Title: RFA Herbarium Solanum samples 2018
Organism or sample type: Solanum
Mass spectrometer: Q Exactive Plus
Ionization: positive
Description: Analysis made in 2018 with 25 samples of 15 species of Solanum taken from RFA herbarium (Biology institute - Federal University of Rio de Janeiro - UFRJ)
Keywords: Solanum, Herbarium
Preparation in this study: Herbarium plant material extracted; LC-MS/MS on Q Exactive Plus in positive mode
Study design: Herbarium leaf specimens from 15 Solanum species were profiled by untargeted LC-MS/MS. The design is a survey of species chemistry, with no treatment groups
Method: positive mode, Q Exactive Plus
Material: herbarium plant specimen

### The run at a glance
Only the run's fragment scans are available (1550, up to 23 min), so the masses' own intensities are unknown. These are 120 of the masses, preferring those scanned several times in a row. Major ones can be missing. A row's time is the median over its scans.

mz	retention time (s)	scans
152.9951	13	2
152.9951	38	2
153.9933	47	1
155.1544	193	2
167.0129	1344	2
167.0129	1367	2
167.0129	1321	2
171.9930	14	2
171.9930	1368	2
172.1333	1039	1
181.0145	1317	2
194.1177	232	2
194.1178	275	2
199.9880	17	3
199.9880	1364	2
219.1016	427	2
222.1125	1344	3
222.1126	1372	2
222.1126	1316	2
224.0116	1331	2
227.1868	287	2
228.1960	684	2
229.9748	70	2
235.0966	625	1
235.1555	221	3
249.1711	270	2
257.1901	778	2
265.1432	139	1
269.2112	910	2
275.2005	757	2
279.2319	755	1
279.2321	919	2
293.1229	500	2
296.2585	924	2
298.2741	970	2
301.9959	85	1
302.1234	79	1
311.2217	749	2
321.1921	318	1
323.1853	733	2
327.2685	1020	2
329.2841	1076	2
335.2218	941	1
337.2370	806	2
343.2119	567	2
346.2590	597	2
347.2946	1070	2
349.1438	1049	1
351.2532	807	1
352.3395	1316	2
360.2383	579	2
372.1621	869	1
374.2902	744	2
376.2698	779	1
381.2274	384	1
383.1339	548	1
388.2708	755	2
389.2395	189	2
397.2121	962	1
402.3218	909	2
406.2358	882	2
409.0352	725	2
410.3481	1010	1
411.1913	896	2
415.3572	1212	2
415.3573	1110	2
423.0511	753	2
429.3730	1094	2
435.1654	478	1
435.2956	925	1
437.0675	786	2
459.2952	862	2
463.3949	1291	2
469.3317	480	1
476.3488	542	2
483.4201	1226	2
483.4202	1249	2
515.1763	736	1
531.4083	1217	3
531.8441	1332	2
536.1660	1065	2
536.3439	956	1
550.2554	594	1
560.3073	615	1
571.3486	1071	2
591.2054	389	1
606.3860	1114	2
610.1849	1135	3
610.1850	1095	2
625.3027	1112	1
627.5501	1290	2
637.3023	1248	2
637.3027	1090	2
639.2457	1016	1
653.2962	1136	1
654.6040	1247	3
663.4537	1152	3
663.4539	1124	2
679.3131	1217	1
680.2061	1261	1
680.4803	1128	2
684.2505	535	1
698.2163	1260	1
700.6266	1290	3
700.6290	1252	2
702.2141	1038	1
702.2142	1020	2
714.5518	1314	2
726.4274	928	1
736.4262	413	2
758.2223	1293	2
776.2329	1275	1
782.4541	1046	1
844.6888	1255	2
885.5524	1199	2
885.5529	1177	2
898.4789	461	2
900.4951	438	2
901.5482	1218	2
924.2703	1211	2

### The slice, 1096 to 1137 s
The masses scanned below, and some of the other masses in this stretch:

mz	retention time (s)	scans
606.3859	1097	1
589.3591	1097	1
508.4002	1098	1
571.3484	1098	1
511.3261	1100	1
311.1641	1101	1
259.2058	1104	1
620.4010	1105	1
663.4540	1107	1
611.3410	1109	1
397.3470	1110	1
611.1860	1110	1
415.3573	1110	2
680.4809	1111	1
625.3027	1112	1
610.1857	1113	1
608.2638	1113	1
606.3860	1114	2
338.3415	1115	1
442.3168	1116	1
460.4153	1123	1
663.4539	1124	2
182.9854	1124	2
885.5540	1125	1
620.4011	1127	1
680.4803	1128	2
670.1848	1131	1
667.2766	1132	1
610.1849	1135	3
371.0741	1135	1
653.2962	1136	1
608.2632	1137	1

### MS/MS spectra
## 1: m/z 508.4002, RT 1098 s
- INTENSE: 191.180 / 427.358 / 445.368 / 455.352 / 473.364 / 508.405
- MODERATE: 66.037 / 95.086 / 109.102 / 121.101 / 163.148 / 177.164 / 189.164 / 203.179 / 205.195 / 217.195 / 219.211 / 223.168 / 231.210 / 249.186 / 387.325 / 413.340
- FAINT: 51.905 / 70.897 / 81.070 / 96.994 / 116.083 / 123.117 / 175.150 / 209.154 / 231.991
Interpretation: The ion is C30H54NO5+.

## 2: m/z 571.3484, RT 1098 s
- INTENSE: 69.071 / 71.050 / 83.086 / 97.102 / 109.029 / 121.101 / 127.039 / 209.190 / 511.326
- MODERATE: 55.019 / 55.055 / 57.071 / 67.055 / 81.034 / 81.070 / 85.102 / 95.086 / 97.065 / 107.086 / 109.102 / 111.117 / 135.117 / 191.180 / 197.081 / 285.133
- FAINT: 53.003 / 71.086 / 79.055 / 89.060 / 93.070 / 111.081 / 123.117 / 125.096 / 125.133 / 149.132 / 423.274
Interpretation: Mass differences fit C2H4O2 to 511.326. Likely formula C30H50O10 ([M+H]+, ion C30H51O10+).

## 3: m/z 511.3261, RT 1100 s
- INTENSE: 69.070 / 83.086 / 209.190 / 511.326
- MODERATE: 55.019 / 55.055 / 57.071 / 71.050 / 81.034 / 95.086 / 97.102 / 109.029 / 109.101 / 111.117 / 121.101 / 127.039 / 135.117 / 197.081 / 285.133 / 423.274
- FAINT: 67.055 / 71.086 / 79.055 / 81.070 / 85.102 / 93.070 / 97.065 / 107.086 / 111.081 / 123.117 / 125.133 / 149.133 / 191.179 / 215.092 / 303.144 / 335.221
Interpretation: Best ion formula, uncertain: C28H47O8+. This ion alone may not settle the call.

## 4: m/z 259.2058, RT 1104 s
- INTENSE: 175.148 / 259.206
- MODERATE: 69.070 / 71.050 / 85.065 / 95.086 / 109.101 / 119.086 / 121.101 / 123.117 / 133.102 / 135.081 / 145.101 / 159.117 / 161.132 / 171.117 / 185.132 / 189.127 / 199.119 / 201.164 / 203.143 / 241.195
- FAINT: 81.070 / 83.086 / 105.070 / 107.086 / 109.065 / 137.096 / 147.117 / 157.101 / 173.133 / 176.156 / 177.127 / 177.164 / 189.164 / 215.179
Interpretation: The ion is C18H27O+.

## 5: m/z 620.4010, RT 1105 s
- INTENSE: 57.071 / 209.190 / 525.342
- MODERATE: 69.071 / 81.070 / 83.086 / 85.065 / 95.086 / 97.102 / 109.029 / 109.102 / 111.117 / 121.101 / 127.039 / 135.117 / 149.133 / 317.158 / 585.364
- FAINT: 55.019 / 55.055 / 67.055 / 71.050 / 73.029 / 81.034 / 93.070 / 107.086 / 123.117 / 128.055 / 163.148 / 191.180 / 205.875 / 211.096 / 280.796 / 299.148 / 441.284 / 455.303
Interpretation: Low-mass fragments fit 127.039 C6H7O3+, 121.101 C9H13+, 109.029 C6H5O2+, 97.102 C7H13+, 85.065 C5H9O+. Candidate ion formulas, none certain: C31H58NO11+ 0.52. Top candidate: [M+NH4]+ of C31H54O11.

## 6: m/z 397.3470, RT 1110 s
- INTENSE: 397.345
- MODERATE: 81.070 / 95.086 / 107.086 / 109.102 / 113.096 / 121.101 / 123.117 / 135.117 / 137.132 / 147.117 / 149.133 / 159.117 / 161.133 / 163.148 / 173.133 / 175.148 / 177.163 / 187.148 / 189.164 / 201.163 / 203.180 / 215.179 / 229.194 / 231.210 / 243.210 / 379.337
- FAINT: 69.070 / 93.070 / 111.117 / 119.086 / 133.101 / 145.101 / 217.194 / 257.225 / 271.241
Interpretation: The ion is C28H45O+. Class: Steroids and steroid derivatives.
Structure candidates for C28H44O [M+H]+, most likely first:
  ergosta-5,7,24(28)-trien-3beta-ol, C=C(CCC(C)C1CCC2C3=CC=C4CC(O)CCC4(C)C3CCC21C)C(C)C (8%)
  Vitamin D2, C=C1CCC(O)CC1=CC=C1CCCC2(C)C1CCC2C(C)C=CC(C)C(C)C (5%)
  not listed (87%)

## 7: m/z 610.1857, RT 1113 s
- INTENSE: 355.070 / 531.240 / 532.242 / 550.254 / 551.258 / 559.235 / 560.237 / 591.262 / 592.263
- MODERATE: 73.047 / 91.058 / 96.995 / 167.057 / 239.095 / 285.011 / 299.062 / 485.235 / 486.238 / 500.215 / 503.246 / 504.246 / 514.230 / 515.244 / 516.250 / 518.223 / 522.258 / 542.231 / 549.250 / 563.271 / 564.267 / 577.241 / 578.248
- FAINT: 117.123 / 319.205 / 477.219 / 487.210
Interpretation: Likely siloxane background ion. This scan alone may not settle the call.

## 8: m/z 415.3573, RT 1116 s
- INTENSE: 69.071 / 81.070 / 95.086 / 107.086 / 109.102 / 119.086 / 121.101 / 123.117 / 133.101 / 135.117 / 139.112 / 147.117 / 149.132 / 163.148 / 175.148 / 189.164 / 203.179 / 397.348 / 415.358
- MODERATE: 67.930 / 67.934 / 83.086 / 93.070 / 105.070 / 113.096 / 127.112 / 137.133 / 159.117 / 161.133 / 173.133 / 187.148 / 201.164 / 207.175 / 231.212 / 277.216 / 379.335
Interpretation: The ion is C28H47O2+.

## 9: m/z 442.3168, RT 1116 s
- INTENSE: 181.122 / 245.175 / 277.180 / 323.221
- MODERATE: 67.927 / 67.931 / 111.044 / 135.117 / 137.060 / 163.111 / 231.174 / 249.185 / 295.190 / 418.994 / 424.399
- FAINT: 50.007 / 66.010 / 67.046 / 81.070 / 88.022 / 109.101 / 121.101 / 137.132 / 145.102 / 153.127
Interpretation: Low-mass fragments fit 163.111 C11H15O+, 137.060 C8H9O2+, 135.117 C10H15+, 111.044 C6H7O2+. Candidate ion formulas, none certain: C24H44NO6+ 0.63.

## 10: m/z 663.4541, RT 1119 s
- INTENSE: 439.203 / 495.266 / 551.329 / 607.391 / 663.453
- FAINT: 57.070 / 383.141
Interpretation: Neutral formula C42H63O4P ([M+H]+); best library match Tris(2,4-di-tert-butylphenyl)phosphate, SMILES c1(C(C)(C)C)ccc(OP(=O)(Oc2ccc(C(C)(C)C)cc2C(C)(C)C)Oc2ccc(C(C)(C)C)cc2C(C)(C)C)c(C(C)(C)C)c1.

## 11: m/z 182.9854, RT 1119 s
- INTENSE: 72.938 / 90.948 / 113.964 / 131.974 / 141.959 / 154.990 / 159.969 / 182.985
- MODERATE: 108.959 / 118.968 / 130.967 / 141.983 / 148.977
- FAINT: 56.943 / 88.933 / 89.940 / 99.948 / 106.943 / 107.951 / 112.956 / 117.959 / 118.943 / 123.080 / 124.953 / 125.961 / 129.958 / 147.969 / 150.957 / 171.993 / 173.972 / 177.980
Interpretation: Likely inorganic or metal-containing ion.

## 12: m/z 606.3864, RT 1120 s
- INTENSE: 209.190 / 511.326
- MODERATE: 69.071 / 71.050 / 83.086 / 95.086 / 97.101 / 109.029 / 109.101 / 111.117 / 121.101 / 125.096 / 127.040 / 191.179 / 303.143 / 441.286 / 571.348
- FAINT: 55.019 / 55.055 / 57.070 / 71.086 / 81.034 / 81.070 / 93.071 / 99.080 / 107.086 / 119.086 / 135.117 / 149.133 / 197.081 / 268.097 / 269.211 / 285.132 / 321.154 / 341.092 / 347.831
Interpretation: Low-mass fragments fit 127.040 C6H7O3+, 125.096 C8H13O+, 121.101 C9H13+, 97.101 C7H13+, 83.086 C6H11+.

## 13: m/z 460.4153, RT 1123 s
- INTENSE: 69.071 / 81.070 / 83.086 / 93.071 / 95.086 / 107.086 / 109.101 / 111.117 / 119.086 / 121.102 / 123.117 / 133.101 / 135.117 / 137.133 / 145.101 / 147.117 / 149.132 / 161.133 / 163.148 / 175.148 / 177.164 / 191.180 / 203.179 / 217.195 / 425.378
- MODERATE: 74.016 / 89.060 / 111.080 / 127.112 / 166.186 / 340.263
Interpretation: The ion is C30H54NO2+.

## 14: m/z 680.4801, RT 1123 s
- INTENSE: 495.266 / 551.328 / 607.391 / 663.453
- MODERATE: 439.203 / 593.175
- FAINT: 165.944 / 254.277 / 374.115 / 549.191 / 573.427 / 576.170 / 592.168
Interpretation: Comes out with scan 10, and the two masses fit one molecule, C42H63O4P, as [M+H]+ there and [M+NH4]+ here. Mass differences fit NH3 to 663.453. Assigned ions: 663.453 C42H64O4P+, 607.391 C38H56O4P+, 551.328 C34H48O4P+, 495.266 C30H40O4P+, 439.203 C26H32O4P+. Likely Tris(2,4-di-tert-butylphenyl)phosphate, CC(C)(C)c1ccc(OP(=O)(Oc2ccc(C(C)(C)C)cc2C(C)(C)C)Oc2ccc(C(C)(C)C)cc2C(C)(C)C)c(C(C)(C)C)c1 (C42H63O4P, [M+NH4]+).
Structure candidates for C42H63O4P [M+NH4]+, most likely first:
  Tris(2,4-di-tert-butylphenyl)phosphate, CC(C)(C)c1ccc(OP(=O)(Oc2ccc(C(C)(C)C)cc2C(C)(C)C)Oc2ccc(C(C)(C)C)cc2C(C)(C)C)c(C(C)(C)C)c1 (71%)
  tris(3,5-ditert-butylphenyl) phosphate, CC(C)(C)c1cc(OP(=O)(Oc2cc(C(C)(C)C)cc(C(C)(C)C)c2)Oc2cc(C(C)(C)C)cc(C(C)(C)C)c2)cc(C(C)(C)C)c1 (4%)
  not listed (25%)

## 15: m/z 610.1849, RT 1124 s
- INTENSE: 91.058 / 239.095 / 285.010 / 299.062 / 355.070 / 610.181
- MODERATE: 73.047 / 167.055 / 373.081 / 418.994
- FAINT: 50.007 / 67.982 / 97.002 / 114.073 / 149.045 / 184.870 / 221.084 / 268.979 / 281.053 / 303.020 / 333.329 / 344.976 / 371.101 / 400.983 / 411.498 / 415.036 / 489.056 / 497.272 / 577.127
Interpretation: Likely siloxane background ion.

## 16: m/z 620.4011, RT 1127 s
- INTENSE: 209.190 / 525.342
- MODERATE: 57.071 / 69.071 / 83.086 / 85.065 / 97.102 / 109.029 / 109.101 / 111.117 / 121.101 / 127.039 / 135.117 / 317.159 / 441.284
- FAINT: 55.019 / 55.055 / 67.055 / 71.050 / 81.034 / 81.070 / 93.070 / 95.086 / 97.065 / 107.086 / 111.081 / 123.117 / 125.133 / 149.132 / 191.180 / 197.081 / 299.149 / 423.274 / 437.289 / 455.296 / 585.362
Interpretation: Low-mass fragments fit 127.039 C6H7O3+, 121.101 C9H13+, 109.029 C6H5O2+, 97.102 C7H13+, 83.086 C6H11+. Candidate ion formulas, none certain: C31H58NO11+ 0.50. Top candidate: [M+NH4]+ of C31H54O11.

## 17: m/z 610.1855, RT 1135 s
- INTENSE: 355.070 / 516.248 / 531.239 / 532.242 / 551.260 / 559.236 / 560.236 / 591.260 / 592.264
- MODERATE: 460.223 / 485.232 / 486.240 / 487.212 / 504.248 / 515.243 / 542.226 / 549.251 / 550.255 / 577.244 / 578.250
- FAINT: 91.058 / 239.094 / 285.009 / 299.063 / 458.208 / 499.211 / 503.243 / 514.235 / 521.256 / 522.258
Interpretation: Likely siloxane background ion. This scan alone may not settle the call.

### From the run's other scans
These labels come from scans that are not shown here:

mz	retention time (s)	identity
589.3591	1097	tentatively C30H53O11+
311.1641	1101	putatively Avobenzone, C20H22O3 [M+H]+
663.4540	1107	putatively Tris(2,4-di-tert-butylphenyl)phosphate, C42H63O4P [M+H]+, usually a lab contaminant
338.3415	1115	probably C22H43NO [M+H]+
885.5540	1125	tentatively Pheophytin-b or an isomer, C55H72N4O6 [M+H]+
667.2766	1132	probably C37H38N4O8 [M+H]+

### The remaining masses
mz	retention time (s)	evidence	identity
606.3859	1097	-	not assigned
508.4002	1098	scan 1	C30H54NO5+
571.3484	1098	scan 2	probably C30H50O10 [M+H]+
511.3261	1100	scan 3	tentatively C28H47O8+
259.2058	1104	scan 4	C18H27O+
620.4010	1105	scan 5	not assigned
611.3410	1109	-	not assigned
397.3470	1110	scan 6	C28H45O+
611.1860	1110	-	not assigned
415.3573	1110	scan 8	C28H47O2+
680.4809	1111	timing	probably [M+NH4]+ of the molecule that gives 663.4540 (putatively Tris(2,4-di-tert-butylphenyl)phosphate), usually a lab contaminant
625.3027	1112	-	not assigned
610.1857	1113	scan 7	probably a siloxane background ion
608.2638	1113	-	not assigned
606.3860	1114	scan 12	not assigned
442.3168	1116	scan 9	not assigned
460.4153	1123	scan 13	C30H54NO2+
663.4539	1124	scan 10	putatively Tris(2,4-di-tert-butylphenyl)phosphate, C42H63O4P [M+H]+, usually a lab contaminant
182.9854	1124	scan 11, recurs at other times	probably an inorganic or metal-containing ion (perhaps background, or a peak's tail)
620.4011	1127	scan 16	not assigned
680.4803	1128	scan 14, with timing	probably [M+NH4]+ of the molecule that gives 663.4539 (putatively Tris(2,4-di-tert-butylphenyl)phosphate), usually a lab contaminant
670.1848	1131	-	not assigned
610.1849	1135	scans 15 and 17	probably a siloxane background ion
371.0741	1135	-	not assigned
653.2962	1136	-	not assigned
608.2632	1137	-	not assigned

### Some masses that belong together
- At 1107 s, 2 masses probably come from one molecule, putatively Tris(2,4-di-tert-butylphenyl)phosphate (C42H63O4P), usually a lab contaminant: 663.4540 [M+H]+ and 680.4809 [M+NH4]+.
- At 1124 s, 2 masses probably come from one molecule, putatively Tris(2,4-di-tert-butylphenyl)phosphate (C42H63O4P), usually a lab contaminant: 663.4539 [M+H]+ and 680.4803 [M+NH4]+.